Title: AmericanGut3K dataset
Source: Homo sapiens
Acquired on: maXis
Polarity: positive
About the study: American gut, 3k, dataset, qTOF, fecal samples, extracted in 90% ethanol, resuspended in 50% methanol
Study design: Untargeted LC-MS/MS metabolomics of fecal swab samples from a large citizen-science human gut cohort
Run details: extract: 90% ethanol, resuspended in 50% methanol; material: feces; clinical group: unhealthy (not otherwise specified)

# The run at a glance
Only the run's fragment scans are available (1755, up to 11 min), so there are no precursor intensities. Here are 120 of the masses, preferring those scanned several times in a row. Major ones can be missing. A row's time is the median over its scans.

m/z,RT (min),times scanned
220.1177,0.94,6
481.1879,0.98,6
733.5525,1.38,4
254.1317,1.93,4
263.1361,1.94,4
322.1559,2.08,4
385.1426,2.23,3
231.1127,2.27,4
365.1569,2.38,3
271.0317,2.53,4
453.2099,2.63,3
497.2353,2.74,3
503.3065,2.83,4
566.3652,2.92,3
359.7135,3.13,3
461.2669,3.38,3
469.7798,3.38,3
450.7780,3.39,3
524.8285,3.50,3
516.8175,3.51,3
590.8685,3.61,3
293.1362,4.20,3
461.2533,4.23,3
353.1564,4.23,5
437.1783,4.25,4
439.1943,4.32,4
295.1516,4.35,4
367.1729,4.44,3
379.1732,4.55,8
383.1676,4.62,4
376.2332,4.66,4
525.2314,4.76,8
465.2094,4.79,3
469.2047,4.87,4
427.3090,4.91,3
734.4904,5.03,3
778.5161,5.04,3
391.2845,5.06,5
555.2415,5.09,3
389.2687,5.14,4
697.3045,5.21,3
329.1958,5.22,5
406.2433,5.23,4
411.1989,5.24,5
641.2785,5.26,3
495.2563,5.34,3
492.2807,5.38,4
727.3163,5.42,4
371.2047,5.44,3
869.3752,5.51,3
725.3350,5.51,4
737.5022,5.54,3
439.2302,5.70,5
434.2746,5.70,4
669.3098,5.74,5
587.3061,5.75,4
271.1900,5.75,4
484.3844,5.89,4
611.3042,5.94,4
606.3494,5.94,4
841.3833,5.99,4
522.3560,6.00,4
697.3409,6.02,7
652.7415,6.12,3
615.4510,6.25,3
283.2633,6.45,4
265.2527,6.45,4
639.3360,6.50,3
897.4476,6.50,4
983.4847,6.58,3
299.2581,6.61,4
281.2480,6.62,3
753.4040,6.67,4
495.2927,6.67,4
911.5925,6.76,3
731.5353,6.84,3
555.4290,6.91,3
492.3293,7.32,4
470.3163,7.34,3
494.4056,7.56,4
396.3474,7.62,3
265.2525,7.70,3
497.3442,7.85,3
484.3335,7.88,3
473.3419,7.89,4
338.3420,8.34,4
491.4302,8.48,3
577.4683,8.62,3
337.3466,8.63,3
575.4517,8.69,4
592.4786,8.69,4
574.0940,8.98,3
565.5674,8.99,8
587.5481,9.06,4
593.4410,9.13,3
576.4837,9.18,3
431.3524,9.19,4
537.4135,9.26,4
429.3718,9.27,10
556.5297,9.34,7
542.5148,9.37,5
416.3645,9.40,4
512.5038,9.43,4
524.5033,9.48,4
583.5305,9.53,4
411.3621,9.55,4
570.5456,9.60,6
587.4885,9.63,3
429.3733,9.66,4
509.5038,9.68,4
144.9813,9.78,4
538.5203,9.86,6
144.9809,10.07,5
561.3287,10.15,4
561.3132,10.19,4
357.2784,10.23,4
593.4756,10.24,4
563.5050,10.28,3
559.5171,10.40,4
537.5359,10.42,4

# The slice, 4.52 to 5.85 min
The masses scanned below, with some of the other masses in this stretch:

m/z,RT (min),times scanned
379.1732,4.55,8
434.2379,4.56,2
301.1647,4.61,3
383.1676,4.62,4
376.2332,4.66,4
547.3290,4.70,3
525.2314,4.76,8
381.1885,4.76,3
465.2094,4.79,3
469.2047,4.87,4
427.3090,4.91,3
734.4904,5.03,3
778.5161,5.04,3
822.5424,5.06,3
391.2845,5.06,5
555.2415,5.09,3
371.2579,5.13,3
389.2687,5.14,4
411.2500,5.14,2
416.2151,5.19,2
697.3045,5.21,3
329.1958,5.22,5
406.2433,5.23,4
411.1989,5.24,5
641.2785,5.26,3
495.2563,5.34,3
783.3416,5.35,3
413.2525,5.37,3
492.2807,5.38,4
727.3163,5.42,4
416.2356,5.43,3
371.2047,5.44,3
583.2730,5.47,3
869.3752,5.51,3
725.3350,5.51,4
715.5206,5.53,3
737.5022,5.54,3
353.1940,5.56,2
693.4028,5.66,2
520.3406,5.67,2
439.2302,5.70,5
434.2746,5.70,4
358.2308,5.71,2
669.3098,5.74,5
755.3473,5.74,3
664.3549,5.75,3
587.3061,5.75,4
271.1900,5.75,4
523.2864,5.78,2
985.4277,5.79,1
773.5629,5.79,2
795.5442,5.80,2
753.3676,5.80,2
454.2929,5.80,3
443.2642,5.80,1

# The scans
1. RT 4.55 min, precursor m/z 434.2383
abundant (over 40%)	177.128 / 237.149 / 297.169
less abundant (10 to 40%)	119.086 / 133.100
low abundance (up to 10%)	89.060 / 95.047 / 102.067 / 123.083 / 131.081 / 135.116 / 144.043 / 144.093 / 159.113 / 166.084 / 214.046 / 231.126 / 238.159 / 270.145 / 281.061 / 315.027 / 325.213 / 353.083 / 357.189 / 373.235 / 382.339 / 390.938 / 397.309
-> Composition C20H36NO9+; not identified further. Estimated probability 0.99. Class: Carboxylic acids and derivatives.
Peaks: 357.189 = C18H29O7+ loss of C2H7NO2; 297.169 = C16H25O5+ loss of C4H11NO4; 238.159 = C17H20N+; 237.149 = C17H19N+•; 177.128 = C12H17O+; 135.116 = C10H15+; 119.086 = C9H11+

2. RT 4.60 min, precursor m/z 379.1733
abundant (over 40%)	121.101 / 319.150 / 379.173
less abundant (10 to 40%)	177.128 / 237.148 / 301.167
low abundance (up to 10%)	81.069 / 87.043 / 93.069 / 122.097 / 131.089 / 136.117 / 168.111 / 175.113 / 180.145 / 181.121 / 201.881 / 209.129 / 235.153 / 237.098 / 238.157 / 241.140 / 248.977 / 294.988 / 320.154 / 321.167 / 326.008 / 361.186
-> Likely formula C18H28O7 ([M+Na]+, ion C18H28NaO7+). Estimated probability 0.95. Class: Carboxylic acids and derivatives.
Peaks: 379.173 = C18H28NaO7+ (precursor); 319.150 = C16H24NaO5+ loss of C2H4O2; 241.140 = C11H22NaO4+ loss of C7H6O3; 237.148 = C14H21O3+ loss of C4H7NaO4; 235.153 = C11H23O5+ loss of C7H5NaO2; 181.121 = C11H17O2+ loss of C7H11NaO5; 121.101 = C9H13+; 93.069 = C7H9+; 87.043 = C4H7O2+; 81.069 = C6H9+

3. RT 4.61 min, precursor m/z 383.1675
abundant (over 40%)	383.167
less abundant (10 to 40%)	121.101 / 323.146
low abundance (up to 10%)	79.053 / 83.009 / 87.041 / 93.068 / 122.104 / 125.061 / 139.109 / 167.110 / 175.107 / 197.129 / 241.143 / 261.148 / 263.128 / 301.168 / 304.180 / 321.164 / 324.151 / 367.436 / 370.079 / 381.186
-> Likely formula C17H28O8 ([M+Na]+, ion C17H28NaO8+). Estimated probability 0.98. Class: Carboxylic acids and derivatives.
Peaks: 383.167 = C17H28NaO8+ (precursor); 321.164 = C16H26NaO5+ loss of CH2O3; 263.128 = C15H19O4+; 261.148 = C16H21O3+; 241.143 = C13H21O4+ loss of C4H7NaO4; 139.109 = C7H16NaO+; 121.101 = C9H13+; 83.009 = C2H4NaO2+; 79.053 = C6H7+

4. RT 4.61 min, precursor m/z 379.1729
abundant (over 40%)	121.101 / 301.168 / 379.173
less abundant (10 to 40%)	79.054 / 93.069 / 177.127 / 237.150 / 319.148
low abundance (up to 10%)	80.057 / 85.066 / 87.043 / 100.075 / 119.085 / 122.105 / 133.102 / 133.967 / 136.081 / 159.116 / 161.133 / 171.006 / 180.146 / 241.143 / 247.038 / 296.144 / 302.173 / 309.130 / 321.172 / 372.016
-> Likely formula C18H28O7 ([M+Na]+, ion C18H28NaO7+). Estimated probability 0.95. Class: Carboxylic acids and derivatives.
Peaks: 379.173 = C18H28NaO7+ (precursor); 319.148 = C16H24NaO5+ loss of C2H4O2; 241.143 = C13H21O4+ loss of C5H7NaO3; 177.127 = C12H17O+; 159.116 = C12H15+; 121.101 = C9H13+; 93.069 = C7H9+; 79.054 = C6H7+

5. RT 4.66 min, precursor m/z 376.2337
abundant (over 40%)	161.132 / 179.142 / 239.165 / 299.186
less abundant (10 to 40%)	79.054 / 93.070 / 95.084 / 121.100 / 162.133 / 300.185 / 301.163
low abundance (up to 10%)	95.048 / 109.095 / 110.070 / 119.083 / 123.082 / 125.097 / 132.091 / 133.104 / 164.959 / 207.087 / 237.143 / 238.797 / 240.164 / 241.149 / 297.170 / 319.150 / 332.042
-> Composition C18H34NO7+; not identified further. Estimated probability 0.99.
Peaks: 301.163 = C15H25O6+ loss of C3H9NO; 297.170 = C16H25O5+; 239.165 = C17H21N+•; 207.087 = C8H15O6+ loss of C10H19NO; 179.142 = C12H19O+ loss of C6H15NO6; 161.132 = C12H17+; 121.100 = C9H13+; 95.084 = C7H11+; 95.048 = C6H7O+; 93.070 = C7H9+; 79.054 = C6H7+

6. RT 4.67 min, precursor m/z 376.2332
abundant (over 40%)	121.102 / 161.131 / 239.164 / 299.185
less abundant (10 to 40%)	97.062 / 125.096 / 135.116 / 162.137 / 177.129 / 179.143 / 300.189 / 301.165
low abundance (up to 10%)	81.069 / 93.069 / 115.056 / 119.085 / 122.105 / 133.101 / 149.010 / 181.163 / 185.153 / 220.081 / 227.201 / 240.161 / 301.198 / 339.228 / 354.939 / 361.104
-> Likely formula C18H30O7 ([M+NH4]+, ion C18H34NO7+). Estimated probability 0.95.
Peaks: 301.165 = C15H25O6+ loss of C3H9NO; 299.185 = C16H27O5+ loss of C2H7NO2; 239.164 = C14H23O3+ loss of C4H11NO4; 227.201 = C14H27O2+ loss of C4H7NO5; 220.081 = C8H14NO6+ loss of C10H20O; 185.153 = C11H21O2+ loss of C7H13NO5; 179.143 = C12H19O+ loss of C6H15NO6; 161.131 = C12H17+; 135.116 = C10H15+; 125.096 = C8H13O+; 121.102 = C9H13+; 119.085 = C9H11+; 93.069 = C7H9+; 81.069 = C6H9+

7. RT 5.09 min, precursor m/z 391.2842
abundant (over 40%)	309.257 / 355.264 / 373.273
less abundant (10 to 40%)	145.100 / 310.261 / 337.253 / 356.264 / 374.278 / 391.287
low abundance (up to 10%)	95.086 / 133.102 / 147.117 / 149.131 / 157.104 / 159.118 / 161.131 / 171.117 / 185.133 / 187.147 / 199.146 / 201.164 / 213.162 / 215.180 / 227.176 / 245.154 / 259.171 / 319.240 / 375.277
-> C24H38O4, seen as [M+H]+. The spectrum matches 12-Ketolithocholic acid, CC(CCC(=O)O)C1CCC2C3CCC4CC(O)CCC4(C)C3CC(=O)C12C (MSI level 2). Class: Lipids and lipid-like molecules / Steroids and steroid derivatives.
Peaks: 391.287 = C24H39O4+ (precursor); 373.273 = C24H37O3+ loss of H2O; 355.264 = C24H35O2+ loss of 2 H2O; 337.253 = C24H33O+ loss of 3 H2O; 319.240 = C24H31+; 309.257 = C23H33+; 245.154 = C16H21O2+ loss of C8H18O2; 213.162 = C16H21+ loss of C8H18O4; 201.164 = C15H21+ loss of C9H18O4; 199.146 = C15H19+ loss of C9H20O4; 149.131 = C11H17+; 145.100 = C11H13+

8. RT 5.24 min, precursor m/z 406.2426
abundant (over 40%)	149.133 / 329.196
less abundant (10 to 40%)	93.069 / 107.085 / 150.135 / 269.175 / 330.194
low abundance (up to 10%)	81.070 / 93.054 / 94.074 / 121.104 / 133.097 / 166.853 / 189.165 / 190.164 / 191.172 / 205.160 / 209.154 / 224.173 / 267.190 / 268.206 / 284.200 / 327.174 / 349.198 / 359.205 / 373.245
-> Likely formula C19H32O8 ([M+NH4]+, ion C19H36NO8+). Estimated probability 0.97. Class: Carboxylic acids and derivatives.
Peaks: 329.196 = C17H29O6+ loss of C2H7NO2; 269.175 = C15H25O4+ loss of C4H11NO4; 149.133 = C11H17+; 107.085 = C8H11+; 93.069 = C7H9+; 81.070 = C6H9+

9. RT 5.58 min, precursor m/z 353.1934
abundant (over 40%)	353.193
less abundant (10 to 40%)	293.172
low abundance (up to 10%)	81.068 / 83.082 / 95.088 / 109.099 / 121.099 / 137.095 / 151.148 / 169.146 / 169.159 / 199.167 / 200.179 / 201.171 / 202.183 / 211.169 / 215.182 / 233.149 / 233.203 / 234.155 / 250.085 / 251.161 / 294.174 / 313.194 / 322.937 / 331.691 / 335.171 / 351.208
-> Composition C17H30NaO6+; not identified further. Estimated probability 0.93.
Peaks: 353.193 = C17H30NaO6+ (precursor); 251.161 = C13H24NaO3+ loss of C4H6O3; 233.149 = C13H22NaO2+ loss of C4H8O4; 211.169 = C13H23O2+ loss of C4H7NaO4; 169.159 = C11H21O+ loss of C6H9NaO5; 151.148 = C11H19+; 137.095 = C9H13O+

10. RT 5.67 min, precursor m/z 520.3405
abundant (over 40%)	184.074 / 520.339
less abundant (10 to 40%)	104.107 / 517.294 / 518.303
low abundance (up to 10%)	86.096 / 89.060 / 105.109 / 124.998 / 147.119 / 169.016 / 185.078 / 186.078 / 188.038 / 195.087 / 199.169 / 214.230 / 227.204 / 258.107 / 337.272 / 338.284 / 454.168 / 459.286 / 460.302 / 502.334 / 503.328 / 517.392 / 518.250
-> Lipid: LPC 18:2 (C26H50NO7P, [M+H]+).
Peaks: 520.339 = C26H51NO7P+ (precursor); 199.169 = C12H23O2+; 124.998 = C2H6O4P+; 104.107 = C5H14NO+

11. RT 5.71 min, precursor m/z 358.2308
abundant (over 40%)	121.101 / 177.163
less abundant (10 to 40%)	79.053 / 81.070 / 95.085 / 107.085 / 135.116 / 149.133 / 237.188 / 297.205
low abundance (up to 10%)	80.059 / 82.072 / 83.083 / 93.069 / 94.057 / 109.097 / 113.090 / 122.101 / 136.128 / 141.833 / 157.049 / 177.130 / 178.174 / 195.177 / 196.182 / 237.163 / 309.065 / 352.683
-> Low-mass fragments fit 135.116 C10H15+, 121.101 C9H13+, 107.085 C8H11+, 95.085 C7H11+, 93.069 C7H9+, 81.070 C6H9+.

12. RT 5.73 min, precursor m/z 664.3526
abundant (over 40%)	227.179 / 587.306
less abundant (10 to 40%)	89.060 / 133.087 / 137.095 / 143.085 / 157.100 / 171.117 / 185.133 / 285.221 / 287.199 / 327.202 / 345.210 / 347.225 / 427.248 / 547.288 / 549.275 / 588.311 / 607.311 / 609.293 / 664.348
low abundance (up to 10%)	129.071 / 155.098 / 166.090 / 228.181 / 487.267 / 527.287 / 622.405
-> Best ion formula, uncertain: C31H54NO14+. Another ion of the same compound would help confirm this. Estimated probability 0.77.
Peaks: 664.348 = C31H54NO14+ (precursor); 609.293 = C27H47NO14+•; 587.306 = C29H47O12+ loss of C2H7NO2; 549.275 = C25H43NO12+•; 547.288 = C30H43O9+; 487.267 = C28H39O7+; 287.199 = C19H27O2+; 285.221 = C20H29O+; 227.179 = C17H23+; 157.100 = C12H13+; 143.085 = C11H11+; 137.095 = C9H13O+; 89.060 = C4H9O2+

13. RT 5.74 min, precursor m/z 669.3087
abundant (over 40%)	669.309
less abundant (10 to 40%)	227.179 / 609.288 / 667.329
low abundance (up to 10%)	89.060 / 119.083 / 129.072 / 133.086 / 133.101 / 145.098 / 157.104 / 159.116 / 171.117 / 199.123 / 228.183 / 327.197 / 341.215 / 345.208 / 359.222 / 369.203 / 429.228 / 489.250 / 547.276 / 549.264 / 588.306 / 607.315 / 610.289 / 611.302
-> Best ion formula, uncertain: C31H50NaO14+. Estimated probability 0.71.
Peaks: 669.309 = C31H50NaO14+ (precursor); 489.250 = C20H41O13+ loss of C11H9NaO; 369.203 = C21H30NaO4+; 359.222 = C22H31O4+; 341.215 = C15H33O8+; 227.179 = C17H23+; 171.117 = C13H15+; 159.116 = C12H15+; 89.060 = C4H9O2+

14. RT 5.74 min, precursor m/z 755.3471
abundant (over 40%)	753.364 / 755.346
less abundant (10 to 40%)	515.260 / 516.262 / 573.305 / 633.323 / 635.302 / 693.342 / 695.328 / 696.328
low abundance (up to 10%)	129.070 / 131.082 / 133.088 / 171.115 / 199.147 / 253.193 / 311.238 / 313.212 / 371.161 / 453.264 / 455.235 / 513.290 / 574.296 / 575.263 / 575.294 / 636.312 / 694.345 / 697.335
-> Best ion formula, uncertain: C35H56NaO16+. Another ion of the same compound would help confirm this. Estimated probability 0.63.
Peaks: 755.346 = C35H56NaO16+ (precursor); 695.328 = C35H51O14+; 693.342 = C34H54NaO13+ loss of CH2O3; 575.263 = C25H44NaO13+ loss of C10H12O3; 515.260 = C27H40NaO8+; 513.290 = C23H45O12+; 313.212 = C19H30NaO2+; 199.147 = C15H19+; 171.115 = C13H15+

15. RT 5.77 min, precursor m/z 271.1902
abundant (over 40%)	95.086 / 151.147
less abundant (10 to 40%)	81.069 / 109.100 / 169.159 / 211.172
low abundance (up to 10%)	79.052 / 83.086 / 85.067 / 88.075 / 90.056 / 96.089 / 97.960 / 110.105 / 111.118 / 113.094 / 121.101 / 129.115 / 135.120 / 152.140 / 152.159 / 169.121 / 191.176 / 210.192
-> Likely formula C15H26O4 ([M+H]+, ion C15H27O4+). Estimated probability 0.90.
Ranked candidates for C15H26O4 [M+H]+: [(Z)-2-acetyloxyundec-5-enyl] acetate, CCCCCC=CCCC(COC(C)=O)OC(C)=O, p=0.08; CC(=O)OCCC1C(C)(C)CCCC1(C)OC(C)=O, p=0.04; CCCCCC=CCC(CCOC(C)=O)OC(C)=O (in silico), p=0.03; none of these, p=0.85
Peaks: 169.159 = C11H21O+ loss of C4H6O3; 169.121 = C10H17O2+ loss of C5H10O2; 151.147 = C11H19+ loss of C4H8O4; 121.101 = C9H13+ loss of C6H14O4; 109.100 = C8H13+ loss of C7H14O4; 95.086 = C7H11+ loss of C8H16O4; 83.086 = C6H11+ loss of C9H16O4; 81.069 = C6H9+ loss of C9H18O4

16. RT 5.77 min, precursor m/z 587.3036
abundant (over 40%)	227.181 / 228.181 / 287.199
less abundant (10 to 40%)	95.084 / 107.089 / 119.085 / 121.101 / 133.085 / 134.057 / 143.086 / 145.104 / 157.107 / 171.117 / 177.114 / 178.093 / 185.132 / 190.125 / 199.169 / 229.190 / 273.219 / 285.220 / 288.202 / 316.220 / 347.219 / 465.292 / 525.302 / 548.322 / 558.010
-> Best ion formula, uncertain: C29H47O12+. This scan alone may not settle the call.

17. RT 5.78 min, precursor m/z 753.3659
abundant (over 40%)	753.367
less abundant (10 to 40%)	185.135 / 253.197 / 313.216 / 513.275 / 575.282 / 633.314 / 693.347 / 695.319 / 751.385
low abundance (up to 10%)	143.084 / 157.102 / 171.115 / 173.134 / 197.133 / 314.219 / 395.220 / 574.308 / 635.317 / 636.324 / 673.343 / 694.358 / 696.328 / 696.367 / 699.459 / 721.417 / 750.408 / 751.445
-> Best ion formula, uncertain: C36H58NaO15+. This scan alone may not settle the call.

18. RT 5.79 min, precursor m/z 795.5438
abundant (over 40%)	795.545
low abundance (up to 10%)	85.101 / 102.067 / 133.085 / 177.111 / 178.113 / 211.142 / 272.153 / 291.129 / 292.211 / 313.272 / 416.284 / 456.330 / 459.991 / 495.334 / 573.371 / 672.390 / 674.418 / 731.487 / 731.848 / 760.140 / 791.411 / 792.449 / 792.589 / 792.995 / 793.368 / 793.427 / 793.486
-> Best ion formula, uncertain: C39H80NaO14+. Another ion of the same compound would help confirm this.

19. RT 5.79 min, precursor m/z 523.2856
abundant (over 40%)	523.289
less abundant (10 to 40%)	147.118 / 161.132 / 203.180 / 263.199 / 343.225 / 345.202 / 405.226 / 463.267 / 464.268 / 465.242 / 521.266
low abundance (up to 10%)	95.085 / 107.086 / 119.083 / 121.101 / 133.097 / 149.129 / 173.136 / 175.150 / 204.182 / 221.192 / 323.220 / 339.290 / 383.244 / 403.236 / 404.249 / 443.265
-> Likely formula C26H44O9 ([M+Na]+, ion C26H44NaO9+). Estimated probability 0.82.
Peaks: 523.289 = C26H44NaO9+ (precursor); 465.242 = C23H38NaO8+ loss of C3H6O; 405.226 = C23H33O6+; 404.249 = C22H37NaO5+•; 345.202 = C19H30NaO4+ loss of C7H14O5; 203.180 = C15H23+; 161.132 = C12H17+; 121.101 = C9H13+; 107.086 = C8H11+; 95.085 = C7H11+

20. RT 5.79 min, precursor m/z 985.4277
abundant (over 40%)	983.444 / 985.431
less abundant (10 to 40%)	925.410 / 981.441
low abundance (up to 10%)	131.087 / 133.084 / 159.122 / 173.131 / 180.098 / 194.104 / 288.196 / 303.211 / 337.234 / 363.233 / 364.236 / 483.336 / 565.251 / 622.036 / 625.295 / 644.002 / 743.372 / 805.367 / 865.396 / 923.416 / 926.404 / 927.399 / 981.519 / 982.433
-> Low-mass fragments fit 173.131 C13H17+, 159.122 C6H15N4O+.

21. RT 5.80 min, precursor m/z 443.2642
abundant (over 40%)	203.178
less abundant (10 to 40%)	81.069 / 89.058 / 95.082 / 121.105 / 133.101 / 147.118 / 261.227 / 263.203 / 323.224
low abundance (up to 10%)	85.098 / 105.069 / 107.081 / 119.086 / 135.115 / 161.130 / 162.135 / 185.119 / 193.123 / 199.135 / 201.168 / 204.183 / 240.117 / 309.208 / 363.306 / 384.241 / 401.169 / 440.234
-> Composition C23H39O8+; not identified further. This scan alone may not settle the call.

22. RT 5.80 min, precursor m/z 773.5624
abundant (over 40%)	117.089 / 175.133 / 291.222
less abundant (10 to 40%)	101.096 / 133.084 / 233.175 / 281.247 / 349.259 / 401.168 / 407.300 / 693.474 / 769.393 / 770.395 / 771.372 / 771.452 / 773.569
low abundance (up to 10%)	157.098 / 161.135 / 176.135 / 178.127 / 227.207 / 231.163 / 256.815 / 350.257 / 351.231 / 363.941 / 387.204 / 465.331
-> Best ion formula, uncertain: C39H81O14+.

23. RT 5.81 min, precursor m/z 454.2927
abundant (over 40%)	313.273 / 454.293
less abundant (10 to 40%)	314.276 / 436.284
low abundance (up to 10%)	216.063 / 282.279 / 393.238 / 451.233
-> lysophosphatidylethanolamine; LPE 16:0; C21H44NO7P; [M+H]+.
Peaks: 454.293 = C21H45NO7P+ (precursor); 393.238 = C19H38O6P+ loss of C2H7NO; 313.273 = C19H37O3+ loss of C2H8NO4P; 282.279 = C18H36NO+ loss of C3H9O6P

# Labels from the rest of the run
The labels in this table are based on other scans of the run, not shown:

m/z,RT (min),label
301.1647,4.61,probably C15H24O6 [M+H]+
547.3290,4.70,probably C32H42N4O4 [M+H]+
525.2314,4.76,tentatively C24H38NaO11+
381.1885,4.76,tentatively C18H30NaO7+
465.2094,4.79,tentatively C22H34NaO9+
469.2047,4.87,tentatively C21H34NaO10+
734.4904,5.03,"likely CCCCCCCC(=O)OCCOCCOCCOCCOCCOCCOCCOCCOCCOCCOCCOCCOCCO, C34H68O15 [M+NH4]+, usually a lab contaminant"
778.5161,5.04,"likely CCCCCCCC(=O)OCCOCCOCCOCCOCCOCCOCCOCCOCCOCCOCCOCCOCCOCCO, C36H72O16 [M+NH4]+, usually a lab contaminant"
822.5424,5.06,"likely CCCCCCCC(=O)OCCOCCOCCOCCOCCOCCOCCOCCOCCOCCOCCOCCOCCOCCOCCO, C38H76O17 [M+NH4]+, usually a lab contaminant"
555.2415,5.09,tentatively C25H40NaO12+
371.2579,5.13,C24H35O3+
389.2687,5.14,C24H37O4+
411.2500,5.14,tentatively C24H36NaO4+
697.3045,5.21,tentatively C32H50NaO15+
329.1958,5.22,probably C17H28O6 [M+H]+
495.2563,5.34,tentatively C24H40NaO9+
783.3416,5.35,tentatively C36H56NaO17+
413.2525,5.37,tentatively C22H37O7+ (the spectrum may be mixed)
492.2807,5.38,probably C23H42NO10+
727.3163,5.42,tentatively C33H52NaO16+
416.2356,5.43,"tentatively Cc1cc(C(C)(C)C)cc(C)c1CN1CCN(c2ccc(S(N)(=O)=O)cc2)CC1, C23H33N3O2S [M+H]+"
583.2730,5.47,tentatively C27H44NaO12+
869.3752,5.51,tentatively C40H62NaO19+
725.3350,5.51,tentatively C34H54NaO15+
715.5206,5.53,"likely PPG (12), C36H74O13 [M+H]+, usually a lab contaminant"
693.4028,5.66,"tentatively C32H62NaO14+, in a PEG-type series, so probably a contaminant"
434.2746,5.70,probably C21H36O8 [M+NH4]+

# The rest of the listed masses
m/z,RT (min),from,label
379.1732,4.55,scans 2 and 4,probably C18H28O7 [M+Na]+
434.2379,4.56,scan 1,C20H36NO9+
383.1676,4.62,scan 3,probably C17H28O8 [M+Na]+
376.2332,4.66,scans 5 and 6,probably C18H30O7 [M+NH4]+
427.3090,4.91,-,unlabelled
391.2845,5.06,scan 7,"putatively 12-Ketolithocholic acid, C24H38O4 [M+H]+"
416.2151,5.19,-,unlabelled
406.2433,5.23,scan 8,probably C19H32O8 [M+NH4]+
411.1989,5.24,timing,probably [M+Na]+ of the molecule that gives 406.2433 (C19H32O8)
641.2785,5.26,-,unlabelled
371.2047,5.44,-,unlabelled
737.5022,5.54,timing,"probably [M+Na]+ of the molecule that gives 715.5206 (likely PPG (12)), usually a lab contaminant"
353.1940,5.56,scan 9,C17H30NaO6+
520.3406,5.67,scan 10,"LPC 18:2, C26H50NO7P [M+H]+"
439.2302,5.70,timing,probably [M+Na]+ of the molecule that gives 434.2746 (C21H36O8)
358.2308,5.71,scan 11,unlabelled
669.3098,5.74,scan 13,tentatively C31H50NaO14+
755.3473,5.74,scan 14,tentatively C35H56NaO16+
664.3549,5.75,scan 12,tentatively C31H54NO14+
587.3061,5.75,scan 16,tentatively C29H47O12+
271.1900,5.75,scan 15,probably C15H26O4 [M+H]+
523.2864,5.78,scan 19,probably C26H44O9 [M+Na]+
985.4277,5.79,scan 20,unlabelled
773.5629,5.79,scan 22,tentatively C39H81O14+
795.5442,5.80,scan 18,tentatively C39H80NaO14+
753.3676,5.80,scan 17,tentatively C36H58NaO15+
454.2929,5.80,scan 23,"LPE 16:0, C21H44NO7P [M+H]+"
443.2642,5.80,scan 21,probably C23H39O8+

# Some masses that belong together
- At 5.23 min, 2 masses probably come from one molecule, C19H32O8: 406.2433 [M+NH4]+ and 411.1989 [M+Na]+.
- At 5.53 min, 2 masses probably come from one molecule, likely PPG (12) (C36H74O13), usually a lab contaminant: 715.5206 [M+H]+ and 737.5022 [M+Na]+.
- At 5.70 min, 2 masses probably come from one molecule, C21H36O8: 434.2746 [M+NH4]+ and 439.2302 [M+Na]+.